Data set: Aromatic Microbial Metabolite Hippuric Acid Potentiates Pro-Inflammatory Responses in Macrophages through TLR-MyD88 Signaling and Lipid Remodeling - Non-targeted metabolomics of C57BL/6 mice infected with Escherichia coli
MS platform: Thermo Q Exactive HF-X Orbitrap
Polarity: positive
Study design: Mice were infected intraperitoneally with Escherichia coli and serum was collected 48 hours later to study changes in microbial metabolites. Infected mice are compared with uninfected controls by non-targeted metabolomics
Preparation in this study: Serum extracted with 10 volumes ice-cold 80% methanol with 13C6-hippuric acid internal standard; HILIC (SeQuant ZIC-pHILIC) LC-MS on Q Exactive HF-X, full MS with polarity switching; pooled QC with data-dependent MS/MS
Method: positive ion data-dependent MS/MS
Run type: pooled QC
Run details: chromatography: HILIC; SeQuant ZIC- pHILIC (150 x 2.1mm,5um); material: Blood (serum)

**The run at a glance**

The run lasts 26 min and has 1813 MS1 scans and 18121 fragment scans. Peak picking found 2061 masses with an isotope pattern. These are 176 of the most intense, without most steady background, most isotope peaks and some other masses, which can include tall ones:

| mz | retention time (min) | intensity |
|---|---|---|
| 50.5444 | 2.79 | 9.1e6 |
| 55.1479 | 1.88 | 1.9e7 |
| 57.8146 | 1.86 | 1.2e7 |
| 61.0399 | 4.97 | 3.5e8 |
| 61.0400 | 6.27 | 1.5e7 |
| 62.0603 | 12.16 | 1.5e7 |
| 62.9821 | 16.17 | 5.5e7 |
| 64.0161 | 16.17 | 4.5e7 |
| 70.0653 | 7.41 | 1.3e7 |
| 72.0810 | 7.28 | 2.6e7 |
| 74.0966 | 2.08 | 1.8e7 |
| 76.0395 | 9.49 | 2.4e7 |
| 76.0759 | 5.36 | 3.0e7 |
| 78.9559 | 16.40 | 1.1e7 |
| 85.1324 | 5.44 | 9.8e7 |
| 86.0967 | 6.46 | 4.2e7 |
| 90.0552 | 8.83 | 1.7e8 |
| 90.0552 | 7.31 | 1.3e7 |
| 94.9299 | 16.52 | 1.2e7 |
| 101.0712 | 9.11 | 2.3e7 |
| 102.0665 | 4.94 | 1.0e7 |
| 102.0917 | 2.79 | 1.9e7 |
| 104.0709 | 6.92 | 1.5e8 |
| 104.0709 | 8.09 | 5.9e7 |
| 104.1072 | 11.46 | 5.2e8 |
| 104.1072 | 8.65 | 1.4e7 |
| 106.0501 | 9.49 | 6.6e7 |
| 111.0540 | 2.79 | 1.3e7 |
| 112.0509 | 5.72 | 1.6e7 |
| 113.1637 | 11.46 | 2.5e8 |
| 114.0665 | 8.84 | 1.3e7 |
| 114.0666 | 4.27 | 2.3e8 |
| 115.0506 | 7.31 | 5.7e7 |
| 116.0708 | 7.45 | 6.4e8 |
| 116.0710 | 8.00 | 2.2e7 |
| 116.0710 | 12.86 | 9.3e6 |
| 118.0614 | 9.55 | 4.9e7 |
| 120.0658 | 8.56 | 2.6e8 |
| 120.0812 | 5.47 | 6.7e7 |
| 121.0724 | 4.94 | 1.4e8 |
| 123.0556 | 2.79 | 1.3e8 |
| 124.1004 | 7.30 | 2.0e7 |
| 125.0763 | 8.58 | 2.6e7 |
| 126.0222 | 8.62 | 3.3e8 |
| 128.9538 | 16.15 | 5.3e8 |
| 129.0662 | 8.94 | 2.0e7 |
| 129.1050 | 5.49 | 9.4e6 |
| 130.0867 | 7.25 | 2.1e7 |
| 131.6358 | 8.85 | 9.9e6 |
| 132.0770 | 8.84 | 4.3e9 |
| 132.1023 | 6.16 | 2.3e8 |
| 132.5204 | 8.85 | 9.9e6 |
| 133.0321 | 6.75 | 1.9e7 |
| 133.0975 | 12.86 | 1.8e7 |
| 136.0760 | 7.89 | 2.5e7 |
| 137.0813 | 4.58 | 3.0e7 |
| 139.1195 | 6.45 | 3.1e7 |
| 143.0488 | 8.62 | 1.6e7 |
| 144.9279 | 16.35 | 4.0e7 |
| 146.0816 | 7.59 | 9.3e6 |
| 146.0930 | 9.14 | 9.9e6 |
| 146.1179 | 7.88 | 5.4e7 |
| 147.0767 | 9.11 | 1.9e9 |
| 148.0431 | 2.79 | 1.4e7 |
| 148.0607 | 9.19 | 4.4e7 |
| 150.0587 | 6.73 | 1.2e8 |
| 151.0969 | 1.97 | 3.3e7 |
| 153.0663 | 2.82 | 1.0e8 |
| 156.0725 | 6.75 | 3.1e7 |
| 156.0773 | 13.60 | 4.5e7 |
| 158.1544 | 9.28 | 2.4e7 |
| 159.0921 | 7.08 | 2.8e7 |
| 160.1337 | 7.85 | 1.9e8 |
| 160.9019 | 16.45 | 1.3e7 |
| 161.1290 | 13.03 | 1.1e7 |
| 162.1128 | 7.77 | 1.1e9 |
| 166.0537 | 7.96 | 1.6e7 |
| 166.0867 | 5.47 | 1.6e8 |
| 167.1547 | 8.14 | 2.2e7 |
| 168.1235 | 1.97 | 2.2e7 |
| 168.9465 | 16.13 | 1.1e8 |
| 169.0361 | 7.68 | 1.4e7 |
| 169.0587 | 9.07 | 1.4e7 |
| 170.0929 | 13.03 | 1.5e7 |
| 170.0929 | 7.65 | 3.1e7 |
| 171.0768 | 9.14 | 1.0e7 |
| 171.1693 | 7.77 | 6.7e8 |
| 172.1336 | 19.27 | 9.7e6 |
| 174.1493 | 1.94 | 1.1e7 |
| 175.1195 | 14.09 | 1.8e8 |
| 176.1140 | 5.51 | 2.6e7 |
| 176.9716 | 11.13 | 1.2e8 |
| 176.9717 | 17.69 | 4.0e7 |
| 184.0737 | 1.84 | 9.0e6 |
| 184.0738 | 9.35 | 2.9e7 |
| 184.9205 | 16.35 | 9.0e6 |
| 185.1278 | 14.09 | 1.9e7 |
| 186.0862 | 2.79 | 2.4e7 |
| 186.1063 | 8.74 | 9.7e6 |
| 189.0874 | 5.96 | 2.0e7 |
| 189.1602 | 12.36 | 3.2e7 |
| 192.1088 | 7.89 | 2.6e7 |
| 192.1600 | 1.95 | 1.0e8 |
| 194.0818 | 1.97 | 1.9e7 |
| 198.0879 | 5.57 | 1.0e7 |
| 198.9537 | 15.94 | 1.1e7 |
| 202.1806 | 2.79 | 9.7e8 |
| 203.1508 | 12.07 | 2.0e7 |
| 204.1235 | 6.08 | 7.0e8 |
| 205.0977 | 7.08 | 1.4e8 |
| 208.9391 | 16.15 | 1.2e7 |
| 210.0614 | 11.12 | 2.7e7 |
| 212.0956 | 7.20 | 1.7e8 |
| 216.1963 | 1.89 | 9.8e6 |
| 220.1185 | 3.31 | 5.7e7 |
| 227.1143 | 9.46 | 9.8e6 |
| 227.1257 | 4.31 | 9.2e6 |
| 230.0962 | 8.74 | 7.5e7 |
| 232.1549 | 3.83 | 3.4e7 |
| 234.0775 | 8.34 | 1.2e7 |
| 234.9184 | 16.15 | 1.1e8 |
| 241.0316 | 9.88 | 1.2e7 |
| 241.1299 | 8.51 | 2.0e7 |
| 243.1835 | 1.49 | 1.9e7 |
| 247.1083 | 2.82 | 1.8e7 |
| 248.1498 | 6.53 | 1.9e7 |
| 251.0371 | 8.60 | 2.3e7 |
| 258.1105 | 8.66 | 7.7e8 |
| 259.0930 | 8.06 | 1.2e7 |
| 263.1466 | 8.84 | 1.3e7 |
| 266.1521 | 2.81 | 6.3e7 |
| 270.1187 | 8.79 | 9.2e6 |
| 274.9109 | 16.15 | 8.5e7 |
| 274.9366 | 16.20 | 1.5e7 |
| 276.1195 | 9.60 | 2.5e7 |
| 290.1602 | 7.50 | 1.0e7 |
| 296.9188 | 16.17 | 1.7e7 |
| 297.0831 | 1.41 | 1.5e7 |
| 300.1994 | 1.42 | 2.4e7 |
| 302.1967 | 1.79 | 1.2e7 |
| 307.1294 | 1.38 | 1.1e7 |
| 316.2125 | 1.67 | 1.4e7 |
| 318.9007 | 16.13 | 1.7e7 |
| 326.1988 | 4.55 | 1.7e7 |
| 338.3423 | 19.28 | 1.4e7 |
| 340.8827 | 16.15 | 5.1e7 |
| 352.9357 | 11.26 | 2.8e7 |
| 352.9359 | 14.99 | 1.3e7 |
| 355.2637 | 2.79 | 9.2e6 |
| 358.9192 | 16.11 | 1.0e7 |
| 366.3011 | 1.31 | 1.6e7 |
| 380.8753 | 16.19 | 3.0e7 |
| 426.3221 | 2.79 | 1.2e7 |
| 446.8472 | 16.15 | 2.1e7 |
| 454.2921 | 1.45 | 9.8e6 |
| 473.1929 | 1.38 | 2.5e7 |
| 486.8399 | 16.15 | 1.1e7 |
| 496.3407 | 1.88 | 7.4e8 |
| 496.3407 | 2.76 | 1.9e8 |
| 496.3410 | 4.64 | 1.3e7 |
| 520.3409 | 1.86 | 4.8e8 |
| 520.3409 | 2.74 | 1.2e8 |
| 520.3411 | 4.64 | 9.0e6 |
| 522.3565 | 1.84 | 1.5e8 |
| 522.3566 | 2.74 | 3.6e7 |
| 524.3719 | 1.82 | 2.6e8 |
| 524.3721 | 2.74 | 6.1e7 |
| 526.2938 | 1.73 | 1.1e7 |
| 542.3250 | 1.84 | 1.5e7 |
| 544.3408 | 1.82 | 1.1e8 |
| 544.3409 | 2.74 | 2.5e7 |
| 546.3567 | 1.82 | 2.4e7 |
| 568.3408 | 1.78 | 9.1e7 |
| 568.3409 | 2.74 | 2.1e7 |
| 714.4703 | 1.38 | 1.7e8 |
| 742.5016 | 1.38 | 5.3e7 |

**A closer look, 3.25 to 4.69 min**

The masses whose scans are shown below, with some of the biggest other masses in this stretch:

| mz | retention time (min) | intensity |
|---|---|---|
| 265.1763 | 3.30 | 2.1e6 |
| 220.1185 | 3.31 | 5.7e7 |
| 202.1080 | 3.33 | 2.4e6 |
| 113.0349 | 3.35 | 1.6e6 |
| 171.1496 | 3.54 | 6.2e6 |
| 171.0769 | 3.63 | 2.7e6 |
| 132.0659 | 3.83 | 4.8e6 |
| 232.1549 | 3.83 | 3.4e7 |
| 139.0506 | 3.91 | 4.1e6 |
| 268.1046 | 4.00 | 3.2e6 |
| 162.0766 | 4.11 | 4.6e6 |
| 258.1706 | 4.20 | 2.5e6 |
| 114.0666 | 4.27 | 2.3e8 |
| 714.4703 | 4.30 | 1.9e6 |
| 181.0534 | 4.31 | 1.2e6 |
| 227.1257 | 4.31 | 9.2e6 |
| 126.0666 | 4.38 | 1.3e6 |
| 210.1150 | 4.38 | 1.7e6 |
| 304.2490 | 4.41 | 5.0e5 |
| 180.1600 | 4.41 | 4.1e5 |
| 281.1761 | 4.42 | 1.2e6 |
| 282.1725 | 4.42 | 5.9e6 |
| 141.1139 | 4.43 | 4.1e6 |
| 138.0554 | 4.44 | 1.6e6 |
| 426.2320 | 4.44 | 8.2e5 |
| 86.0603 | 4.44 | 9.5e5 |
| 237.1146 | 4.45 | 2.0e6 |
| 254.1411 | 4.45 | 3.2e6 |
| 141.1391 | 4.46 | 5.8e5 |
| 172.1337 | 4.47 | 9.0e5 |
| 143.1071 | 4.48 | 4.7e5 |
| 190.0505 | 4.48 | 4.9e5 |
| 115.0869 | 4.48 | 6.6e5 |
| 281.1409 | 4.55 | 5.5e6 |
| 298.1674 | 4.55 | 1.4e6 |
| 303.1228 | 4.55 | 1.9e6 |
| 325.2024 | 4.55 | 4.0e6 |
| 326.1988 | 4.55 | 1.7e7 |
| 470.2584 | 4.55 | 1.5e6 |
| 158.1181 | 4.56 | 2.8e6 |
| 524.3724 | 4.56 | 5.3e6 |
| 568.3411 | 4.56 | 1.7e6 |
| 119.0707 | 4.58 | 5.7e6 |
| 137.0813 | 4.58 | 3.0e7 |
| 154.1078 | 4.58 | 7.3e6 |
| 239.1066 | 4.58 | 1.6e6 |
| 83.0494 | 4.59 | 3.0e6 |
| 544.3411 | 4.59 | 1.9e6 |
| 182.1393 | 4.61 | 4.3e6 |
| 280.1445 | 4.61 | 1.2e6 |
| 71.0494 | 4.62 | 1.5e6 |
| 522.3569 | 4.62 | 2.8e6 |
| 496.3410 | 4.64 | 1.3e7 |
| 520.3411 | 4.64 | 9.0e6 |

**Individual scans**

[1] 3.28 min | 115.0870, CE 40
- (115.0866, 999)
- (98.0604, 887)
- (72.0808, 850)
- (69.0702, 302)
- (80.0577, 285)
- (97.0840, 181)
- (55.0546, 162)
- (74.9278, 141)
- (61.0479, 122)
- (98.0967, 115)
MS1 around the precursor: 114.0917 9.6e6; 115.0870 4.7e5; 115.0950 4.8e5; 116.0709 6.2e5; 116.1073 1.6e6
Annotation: Mass differences fit NH3 to 98.0604, HNCO to 72.0808. Tentative formulas, best first: C5H11N2O+ 0.89. Top candidate: [M+H]+ of C5H10N2O. Assuming C5H11N2O+: fragments: 98.0604 C5H8NO+, 72.0808 C4H10N+, 55.0546 C4H7+. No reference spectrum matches. The spectrum may be mixed.

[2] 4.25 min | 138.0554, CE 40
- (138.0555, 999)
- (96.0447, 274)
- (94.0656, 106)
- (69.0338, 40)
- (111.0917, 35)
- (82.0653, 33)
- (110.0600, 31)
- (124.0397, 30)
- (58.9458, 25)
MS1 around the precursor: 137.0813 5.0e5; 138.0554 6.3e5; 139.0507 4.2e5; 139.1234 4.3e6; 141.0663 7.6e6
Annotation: Composition C7H8NO2+; not identified further. (p = 1.00). Class: Pyridines and derivatives. Possibly formed in the source.
Peak assignments:
69.0338 C4H5O+ (C3H3NO lost)
82.0653 C5H8N+ (C2O2 lost)
94.0656 C6H8N+ (CO2 lost)
96.0447 C5H6NO+ (C2H2O lost)
110.0600 C6H8NO+ (CO lost)
124.0397 C6H6NO2+ (CH2 lost)
138.0555 C7H8NO2+ (precursor)

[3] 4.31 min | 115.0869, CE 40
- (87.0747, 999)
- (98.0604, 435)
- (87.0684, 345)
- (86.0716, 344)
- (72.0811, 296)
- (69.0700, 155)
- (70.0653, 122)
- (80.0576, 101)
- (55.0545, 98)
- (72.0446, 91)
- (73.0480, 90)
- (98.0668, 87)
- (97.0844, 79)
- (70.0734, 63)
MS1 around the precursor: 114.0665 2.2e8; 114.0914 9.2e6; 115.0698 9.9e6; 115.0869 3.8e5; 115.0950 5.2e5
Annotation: C5H11N2O+; most likely C5H10N2O as [M+H]+. No structure assigned. The spectrum may be mixed.

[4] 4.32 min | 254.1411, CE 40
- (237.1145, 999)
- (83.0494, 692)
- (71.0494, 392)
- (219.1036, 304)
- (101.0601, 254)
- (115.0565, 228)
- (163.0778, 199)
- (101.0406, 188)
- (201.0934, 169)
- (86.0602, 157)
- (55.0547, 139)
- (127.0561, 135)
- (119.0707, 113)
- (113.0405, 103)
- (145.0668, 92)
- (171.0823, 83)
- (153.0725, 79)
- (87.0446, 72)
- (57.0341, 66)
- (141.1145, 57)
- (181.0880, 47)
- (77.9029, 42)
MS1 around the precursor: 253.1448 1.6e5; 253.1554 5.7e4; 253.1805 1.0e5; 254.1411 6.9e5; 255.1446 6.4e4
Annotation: Mass differences fit NH3 to 237.1145, H2O + NH3 to 219.1036, C3H9NO2 to 163.0778. Low-mass fragments fit 119.0707 C5H11O3+, 101.0601 C5H9O2+, 87.0446 C4H7O2+, 57.0341 C3H5O+, 55.0547 C4H7+. Formula: undetermined. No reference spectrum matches.

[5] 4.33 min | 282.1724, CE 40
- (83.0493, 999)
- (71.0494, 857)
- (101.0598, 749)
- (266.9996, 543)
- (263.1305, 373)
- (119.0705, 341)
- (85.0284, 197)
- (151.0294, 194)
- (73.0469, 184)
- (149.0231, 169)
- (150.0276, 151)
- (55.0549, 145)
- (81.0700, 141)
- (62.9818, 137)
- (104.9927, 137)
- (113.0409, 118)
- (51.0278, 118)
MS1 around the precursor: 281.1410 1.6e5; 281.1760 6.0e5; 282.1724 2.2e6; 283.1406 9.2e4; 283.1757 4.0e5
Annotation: Low-mass fragments fit 119.0705 C5H11O3+, 81.0700 C6H9+, 71.0494 C4H7O+, 55.0549 C4H7+. Formula: undetermined. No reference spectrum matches.

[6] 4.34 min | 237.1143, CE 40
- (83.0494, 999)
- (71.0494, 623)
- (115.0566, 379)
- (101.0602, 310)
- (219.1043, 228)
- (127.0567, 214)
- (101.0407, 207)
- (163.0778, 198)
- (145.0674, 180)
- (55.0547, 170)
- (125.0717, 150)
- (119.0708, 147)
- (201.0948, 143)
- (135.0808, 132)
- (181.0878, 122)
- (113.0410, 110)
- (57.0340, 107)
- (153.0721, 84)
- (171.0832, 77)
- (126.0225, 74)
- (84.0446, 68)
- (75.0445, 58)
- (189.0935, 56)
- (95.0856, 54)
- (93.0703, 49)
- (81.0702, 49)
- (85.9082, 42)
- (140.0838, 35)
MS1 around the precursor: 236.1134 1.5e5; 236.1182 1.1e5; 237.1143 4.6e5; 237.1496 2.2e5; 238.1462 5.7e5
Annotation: Mass differences fit H2O to 219.1043. Low-mass fragments fit 135.0808 C9H11O+, 119.0708 C5H11O3+, 101.0602 C5H9O2+, 95.0856 C7H11+, 83.0494 C5H7O+, 75.0445 C3H7O2+, 71.0494 C4H7O+, 57.0340 C3H5O+, 55.0547 C4H7+. Formula: undetermined. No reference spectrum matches.

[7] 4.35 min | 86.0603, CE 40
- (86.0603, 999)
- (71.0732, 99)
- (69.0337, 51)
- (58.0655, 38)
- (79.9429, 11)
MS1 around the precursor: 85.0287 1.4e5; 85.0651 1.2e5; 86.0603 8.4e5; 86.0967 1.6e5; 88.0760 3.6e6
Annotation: C4H8NO+; most likely C4H7NO as [M+H]+. No structure assigned.

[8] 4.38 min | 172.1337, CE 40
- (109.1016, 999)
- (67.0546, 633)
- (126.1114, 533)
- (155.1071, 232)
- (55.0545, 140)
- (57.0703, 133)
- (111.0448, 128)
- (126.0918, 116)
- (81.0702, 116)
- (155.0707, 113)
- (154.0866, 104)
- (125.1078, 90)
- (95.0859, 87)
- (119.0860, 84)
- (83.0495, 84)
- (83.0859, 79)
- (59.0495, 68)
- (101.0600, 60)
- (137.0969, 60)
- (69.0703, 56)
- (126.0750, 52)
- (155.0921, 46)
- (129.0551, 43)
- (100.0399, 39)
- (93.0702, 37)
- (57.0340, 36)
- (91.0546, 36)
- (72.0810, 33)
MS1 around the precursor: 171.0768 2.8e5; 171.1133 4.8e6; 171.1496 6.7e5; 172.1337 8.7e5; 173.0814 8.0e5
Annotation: Composition C9H18NO2+; not identified further. (p = 1.00).
Peak assignments:
55.0545 C4H7+
57.0703 C4H9+
59.0495 C3H7O+
67.0546 C5H7+
69.0703 C5H9+
81.0702 C6H9+ (C3H9NO2 lost)
83.0495 C5H7O+ (C4H11NO lost)
83.0859 C6H11+ (C3H7NO2 lost)
95.0859 C7H11+ (C2H7NO2 lost)
101.0600 C5H9O2+ (C4H9N lost)
109.1016 C8H13+ (CH5NO2 lost)
119.0860 C9H11+ (2 H2O + NH3 lost)
137.0969 C9H13O+ (H2O + NH3 lost)
155.1071 C9H15O2+ (NH3 lost)

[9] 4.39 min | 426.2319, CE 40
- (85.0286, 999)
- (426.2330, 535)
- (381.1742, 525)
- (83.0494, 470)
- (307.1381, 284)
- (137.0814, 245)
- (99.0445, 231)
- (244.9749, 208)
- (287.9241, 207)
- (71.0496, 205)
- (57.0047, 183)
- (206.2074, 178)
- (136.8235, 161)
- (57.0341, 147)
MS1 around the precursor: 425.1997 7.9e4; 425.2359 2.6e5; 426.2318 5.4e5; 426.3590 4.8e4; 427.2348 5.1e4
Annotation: Mass differences fit C2H7N to 381.1742. Tentative formulas, best first: C22H36NO5S+ 0.82. Assuming C22H36NO5S+: fragment formulas: 381.1742 C20H29O5S+, 307.1381 C17H23O3S+, 137.0814 C5H13O4+, 99.0445 C5H7O2+, 85.0286 C4H5O2+, 83.0494 C5H7O+, 71.0496 C4H7O+, 57.0341 C3H5O+. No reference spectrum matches.

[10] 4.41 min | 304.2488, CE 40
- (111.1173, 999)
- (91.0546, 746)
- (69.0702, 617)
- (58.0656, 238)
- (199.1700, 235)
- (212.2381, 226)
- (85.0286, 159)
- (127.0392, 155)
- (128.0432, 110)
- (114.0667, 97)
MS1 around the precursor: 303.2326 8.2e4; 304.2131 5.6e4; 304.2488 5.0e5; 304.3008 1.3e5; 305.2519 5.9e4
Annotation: Composition C16H34NO4+; not identified further. (p = 0.99).
Peak assignments:
69.0702 C5H9+
85.0286 C4H5O2+
91.0546 C7H7+
111.1173 C8H15+
127.0392 C6H7O3+
199.1700 C12H23O2+
212.2381 C14H30N+ (C2H4O4 lost)

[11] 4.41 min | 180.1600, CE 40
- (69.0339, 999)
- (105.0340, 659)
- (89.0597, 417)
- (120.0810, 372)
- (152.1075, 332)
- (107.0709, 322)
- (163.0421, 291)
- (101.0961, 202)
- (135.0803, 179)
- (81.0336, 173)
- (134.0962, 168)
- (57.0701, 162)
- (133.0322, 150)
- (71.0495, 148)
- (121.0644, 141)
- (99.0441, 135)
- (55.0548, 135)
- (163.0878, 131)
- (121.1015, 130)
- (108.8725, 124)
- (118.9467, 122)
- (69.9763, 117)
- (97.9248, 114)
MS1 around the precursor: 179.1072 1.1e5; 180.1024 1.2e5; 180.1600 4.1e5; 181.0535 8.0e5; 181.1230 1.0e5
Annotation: Best ion formula, uncertain: C8H22NO3+.

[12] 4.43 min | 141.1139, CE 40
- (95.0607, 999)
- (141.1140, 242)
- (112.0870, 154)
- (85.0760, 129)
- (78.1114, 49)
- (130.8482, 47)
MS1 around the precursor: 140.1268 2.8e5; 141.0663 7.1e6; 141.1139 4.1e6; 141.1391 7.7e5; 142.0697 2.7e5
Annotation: Tentatively Methenamine, C1N2CN3CN1CN(C2)C3 (C6H12N4, [M+H]+). (p = 0.63) Class: Diazinanes. The spectrum may be mixed.
Possible structures for C6H12N4 [M+H]+ (probability):
Methenamine, C1N2CN3CN1CN(C2)C3 (0.63)
1,3,5,7-tetrazatricyclo[5.1.1.13,5]decane, C1N2CN1CN1CN(C1)C2 (0.11)
1,2,3,4,5,6,7,8-octahydropyrazino[2,3-b]pyrazine, C1CNC2=C(N1)NCCN2 (0.05)
1,3,5-triazatricyclo[3.3.1.03,7]nonan-7-amine, NC12CN3CN(CN1C3)C2 (0.05)
something else (0.16)
Peak assignments:
85.0760 C4H9N2+ (C2H4N2 lost)
95.0607 C5H7N2+ (CH6N2 lost)
112.0870 C5H10N3+ (CH3N lost)
141.1140 C6H13N4+ (precursor)

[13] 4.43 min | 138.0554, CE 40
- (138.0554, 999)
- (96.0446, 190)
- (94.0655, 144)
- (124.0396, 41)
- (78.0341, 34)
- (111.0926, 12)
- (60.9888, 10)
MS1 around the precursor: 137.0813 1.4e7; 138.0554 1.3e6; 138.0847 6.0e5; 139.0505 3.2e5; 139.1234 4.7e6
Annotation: Composition C7H8NO2+; not identified further. (p = 1.00). Class: Pyridines and derivatives.
Peak assignments:
78.0341 C5H4N+ (C2H4O2 lost)
94.0655 C6H8N+ (CO2 lost)
96.0446 C5H6NO+ (C2H2O lost)
124.0396 C6H6NO2+ (CH2 lost)
138.0554 C7H8NO2+ (precursor)

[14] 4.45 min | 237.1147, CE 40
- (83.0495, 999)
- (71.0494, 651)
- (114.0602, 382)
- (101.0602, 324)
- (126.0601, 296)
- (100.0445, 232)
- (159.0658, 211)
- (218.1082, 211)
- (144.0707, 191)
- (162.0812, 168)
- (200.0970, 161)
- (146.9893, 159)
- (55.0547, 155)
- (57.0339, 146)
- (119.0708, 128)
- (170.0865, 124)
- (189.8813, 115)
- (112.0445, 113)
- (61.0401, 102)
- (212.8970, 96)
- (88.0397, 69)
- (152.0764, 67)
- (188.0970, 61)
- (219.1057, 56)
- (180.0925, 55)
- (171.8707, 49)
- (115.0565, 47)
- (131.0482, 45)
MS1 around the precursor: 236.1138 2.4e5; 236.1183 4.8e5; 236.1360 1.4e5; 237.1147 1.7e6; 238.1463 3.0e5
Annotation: Low-mass fragments fit 159.0658 C7H11O4+, 119.0708 C5H11O3+, 101.0602 C5H9O2+, 71.0494 C4H7O+, 57.0339 C3H5O+, 55.0547 C4H7+. Formula: undetermined. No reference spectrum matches.

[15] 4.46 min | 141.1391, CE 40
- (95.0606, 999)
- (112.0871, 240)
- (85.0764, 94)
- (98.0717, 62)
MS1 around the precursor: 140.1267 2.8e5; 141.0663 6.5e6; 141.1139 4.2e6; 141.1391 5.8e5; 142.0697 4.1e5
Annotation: Best ion formula, uncertain: C8H17N2+. Possibly formed in the source. Some main peaks are unassigned, so the spectrum may be mixed. The spectrum may be mixed.

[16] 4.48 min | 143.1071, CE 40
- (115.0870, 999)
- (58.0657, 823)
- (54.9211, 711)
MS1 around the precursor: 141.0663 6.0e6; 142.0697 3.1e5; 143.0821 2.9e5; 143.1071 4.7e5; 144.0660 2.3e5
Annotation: C8H15O2+; most likely C8H14O2 as [M+H]+. No structure assigned. The spectrum may be mixed.

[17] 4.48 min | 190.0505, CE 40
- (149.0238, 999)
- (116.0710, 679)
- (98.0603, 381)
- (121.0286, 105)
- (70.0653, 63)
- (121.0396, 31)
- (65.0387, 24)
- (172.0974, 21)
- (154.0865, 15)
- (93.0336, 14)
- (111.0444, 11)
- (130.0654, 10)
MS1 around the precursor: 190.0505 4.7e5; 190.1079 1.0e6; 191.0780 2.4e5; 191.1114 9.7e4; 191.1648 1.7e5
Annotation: Best ion formula, uncertain: C10H8NO3+. (p = 0.86) The spectrum may be mixed.
Peak assignments:
121.0286 C7H5O2+ (C3H3NO lost)
149.0238 C8H5O3+ (C2H3N lost)

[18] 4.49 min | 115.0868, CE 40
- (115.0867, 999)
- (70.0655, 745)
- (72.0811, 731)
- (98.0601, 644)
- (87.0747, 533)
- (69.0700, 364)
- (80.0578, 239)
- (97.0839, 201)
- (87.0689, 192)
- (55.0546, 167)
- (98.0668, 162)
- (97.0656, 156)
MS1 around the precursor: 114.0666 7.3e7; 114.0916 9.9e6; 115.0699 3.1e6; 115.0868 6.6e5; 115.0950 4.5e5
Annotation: Mass differences fit NH3 to 98.0601, HNCO to 72.0811, CH3NO to 70.0655. Tentative formulas, best first: C5H11N2O+ 0.85. Top candidate: [M+H]+ of C5H10N2O. Assuming C5H11N2O+: fragment formulas: 98.0601 C5H8NO+, 72.0811 C4H10N+, 70.0655 C4H8N+, 55.0546 C4H7+. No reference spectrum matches. The spectrum may be mixed.

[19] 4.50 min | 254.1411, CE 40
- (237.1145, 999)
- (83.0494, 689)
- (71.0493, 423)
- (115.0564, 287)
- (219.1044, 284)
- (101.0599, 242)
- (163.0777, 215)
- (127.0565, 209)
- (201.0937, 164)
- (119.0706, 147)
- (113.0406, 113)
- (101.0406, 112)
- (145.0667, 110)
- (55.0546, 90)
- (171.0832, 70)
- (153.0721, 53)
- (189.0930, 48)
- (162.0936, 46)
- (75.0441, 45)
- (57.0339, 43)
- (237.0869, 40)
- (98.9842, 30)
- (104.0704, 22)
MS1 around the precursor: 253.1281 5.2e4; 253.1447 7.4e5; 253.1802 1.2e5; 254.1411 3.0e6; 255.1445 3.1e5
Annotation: Mass differences fit NH3 to 237.1145, H2O + NH3 to 219.1044, C3H9NO2 to 163.0777. Low-mass fragments fit 119.0706 C5H11O3+, 55.0546 C4H7+. Formula: undetermined. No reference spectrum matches.

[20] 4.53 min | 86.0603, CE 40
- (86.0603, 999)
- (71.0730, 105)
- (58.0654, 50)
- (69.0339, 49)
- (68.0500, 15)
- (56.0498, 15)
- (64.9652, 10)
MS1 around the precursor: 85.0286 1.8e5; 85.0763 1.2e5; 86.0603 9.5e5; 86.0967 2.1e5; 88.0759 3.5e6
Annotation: Best ion formula, uncertain: C4H8NO+. (p = 0.88).
Peak assignments:
56.0498 C3H6N+ (CH2O lost)
58.0654 C3H8N+ (CO lost)
68.0500 C4H6N+ (H2O lost)
69.0339 C4H5O+ (NH3 lost)
86.0603 C4H8NO+ (precursor)

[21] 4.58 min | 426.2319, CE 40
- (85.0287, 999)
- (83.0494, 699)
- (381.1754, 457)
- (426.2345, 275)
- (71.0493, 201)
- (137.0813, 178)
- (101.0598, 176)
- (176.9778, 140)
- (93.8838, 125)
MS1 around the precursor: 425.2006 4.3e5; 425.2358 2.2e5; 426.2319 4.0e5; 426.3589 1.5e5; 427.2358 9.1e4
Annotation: Tentative formulas, best first: C22H36NO5S+ 0.87. Assuming C22H36NO5S+: assigned product ions: 381.1754 C20H29O5S+, 137.0813 C5H13O4+, 101.0598 C5H9O2+, 85.0287 C4H5O2+, 83.0494 C5H7O+, 71.0493 C4H7O+. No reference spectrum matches.

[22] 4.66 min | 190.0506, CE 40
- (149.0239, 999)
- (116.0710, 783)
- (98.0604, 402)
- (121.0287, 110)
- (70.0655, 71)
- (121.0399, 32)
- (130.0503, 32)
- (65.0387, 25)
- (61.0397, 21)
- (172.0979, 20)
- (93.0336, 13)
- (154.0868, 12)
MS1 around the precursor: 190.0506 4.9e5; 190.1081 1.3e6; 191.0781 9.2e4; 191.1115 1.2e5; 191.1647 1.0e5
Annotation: Best ion formula, uncertain: C10H8NO3+. The spectrum may be mixed.

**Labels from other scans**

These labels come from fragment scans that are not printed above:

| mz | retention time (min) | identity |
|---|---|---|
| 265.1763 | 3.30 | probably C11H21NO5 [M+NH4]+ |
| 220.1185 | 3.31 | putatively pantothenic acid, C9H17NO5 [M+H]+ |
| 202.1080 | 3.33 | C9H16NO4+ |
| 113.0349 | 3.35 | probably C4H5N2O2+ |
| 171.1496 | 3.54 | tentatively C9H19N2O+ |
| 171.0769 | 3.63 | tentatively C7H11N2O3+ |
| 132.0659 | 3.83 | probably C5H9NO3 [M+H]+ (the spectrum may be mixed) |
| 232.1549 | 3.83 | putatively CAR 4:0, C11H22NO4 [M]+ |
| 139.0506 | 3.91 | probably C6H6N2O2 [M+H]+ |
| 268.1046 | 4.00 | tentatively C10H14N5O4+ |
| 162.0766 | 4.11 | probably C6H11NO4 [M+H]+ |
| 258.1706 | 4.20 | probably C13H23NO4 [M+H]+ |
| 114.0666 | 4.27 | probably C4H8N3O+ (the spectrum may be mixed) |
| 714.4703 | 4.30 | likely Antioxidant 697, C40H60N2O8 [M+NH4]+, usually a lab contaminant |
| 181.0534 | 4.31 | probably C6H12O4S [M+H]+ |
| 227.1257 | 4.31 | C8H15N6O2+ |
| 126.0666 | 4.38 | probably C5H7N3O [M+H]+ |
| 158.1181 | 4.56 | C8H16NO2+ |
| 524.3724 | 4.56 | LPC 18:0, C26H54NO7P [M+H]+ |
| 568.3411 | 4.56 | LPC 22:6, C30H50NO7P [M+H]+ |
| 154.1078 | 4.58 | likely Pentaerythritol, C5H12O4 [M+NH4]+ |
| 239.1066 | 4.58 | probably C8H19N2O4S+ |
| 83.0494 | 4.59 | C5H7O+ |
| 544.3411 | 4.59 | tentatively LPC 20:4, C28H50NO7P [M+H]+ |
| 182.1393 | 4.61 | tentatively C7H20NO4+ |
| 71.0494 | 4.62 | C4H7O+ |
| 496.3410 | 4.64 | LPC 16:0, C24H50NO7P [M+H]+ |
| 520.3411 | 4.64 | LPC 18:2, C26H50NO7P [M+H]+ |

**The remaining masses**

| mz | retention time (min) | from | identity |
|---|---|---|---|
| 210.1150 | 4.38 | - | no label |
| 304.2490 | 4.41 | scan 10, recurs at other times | C16H34NO4+ (perhaps background, or a peak's tail) |
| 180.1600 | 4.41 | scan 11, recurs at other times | tentatively C8H22NO3+ (perhaps background, or a peak's tail) |
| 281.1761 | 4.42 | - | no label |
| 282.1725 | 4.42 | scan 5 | no label |
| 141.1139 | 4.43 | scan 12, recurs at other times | tentatively Methenamine, C6H12N4 [M+H]+ (the spectrum may be mixed), usually a lab contaminant (perhaps background, or a peak's tail) |
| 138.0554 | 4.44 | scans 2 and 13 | C7H8NO2+ |
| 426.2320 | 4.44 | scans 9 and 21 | no label |
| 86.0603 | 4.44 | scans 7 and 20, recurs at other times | probably C4H7NO [M+H]+ (perhaps background, or a peak's tail) |
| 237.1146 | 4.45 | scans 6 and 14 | no label |
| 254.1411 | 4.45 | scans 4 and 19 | no label |
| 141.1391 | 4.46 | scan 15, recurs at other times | tentatively C8H17N2+ (the spectrum may be mixed) (perhaps background, or a peak's tail) |
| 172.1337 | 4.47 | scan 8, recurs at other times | C9H18NO2+ (perhaps background, or a peak's tail) |
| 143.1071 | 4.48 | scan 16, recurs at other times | probably C8H14O2 [M+H]+ (the spectrum may be mixed) (perhaps background, or a peak's tail) |
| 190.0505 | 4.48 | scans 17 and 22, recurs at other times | tentatively C10H8NO3+ (the spectrum may be mixed) (perhaps background, or a peak's tail) |
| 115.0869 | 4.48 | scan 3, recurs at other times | probably C5H10N2O [M+H]+ (the spectrum may be mixed) (perhaps background, or a peak's tail) |
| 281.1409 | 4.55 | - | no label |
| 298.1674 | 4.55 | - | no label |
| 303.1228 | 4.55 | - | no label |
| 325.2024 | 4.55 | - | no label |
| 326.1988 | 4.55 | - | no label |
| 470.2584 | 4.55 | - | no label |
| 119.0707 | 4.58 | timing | probably [M+H-H2O]+ of the molecule that gives 154.1078 (likely Pentaerythritol) |
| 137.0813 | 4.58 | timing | probably [M+H]+ of the molecule that gives 154.1078 (likely Pentaerythritol) |
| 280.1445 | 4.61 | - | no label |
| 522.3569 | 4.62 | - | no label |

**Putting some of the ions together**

- At 4.58 min, 3 masses probably come from one molecule, likely Pentaerythritol (C5H12O4): 154.1078 [M+NH4]+, 137.0813 [M+H]+ and 119.0707 [M+H-H2O]+.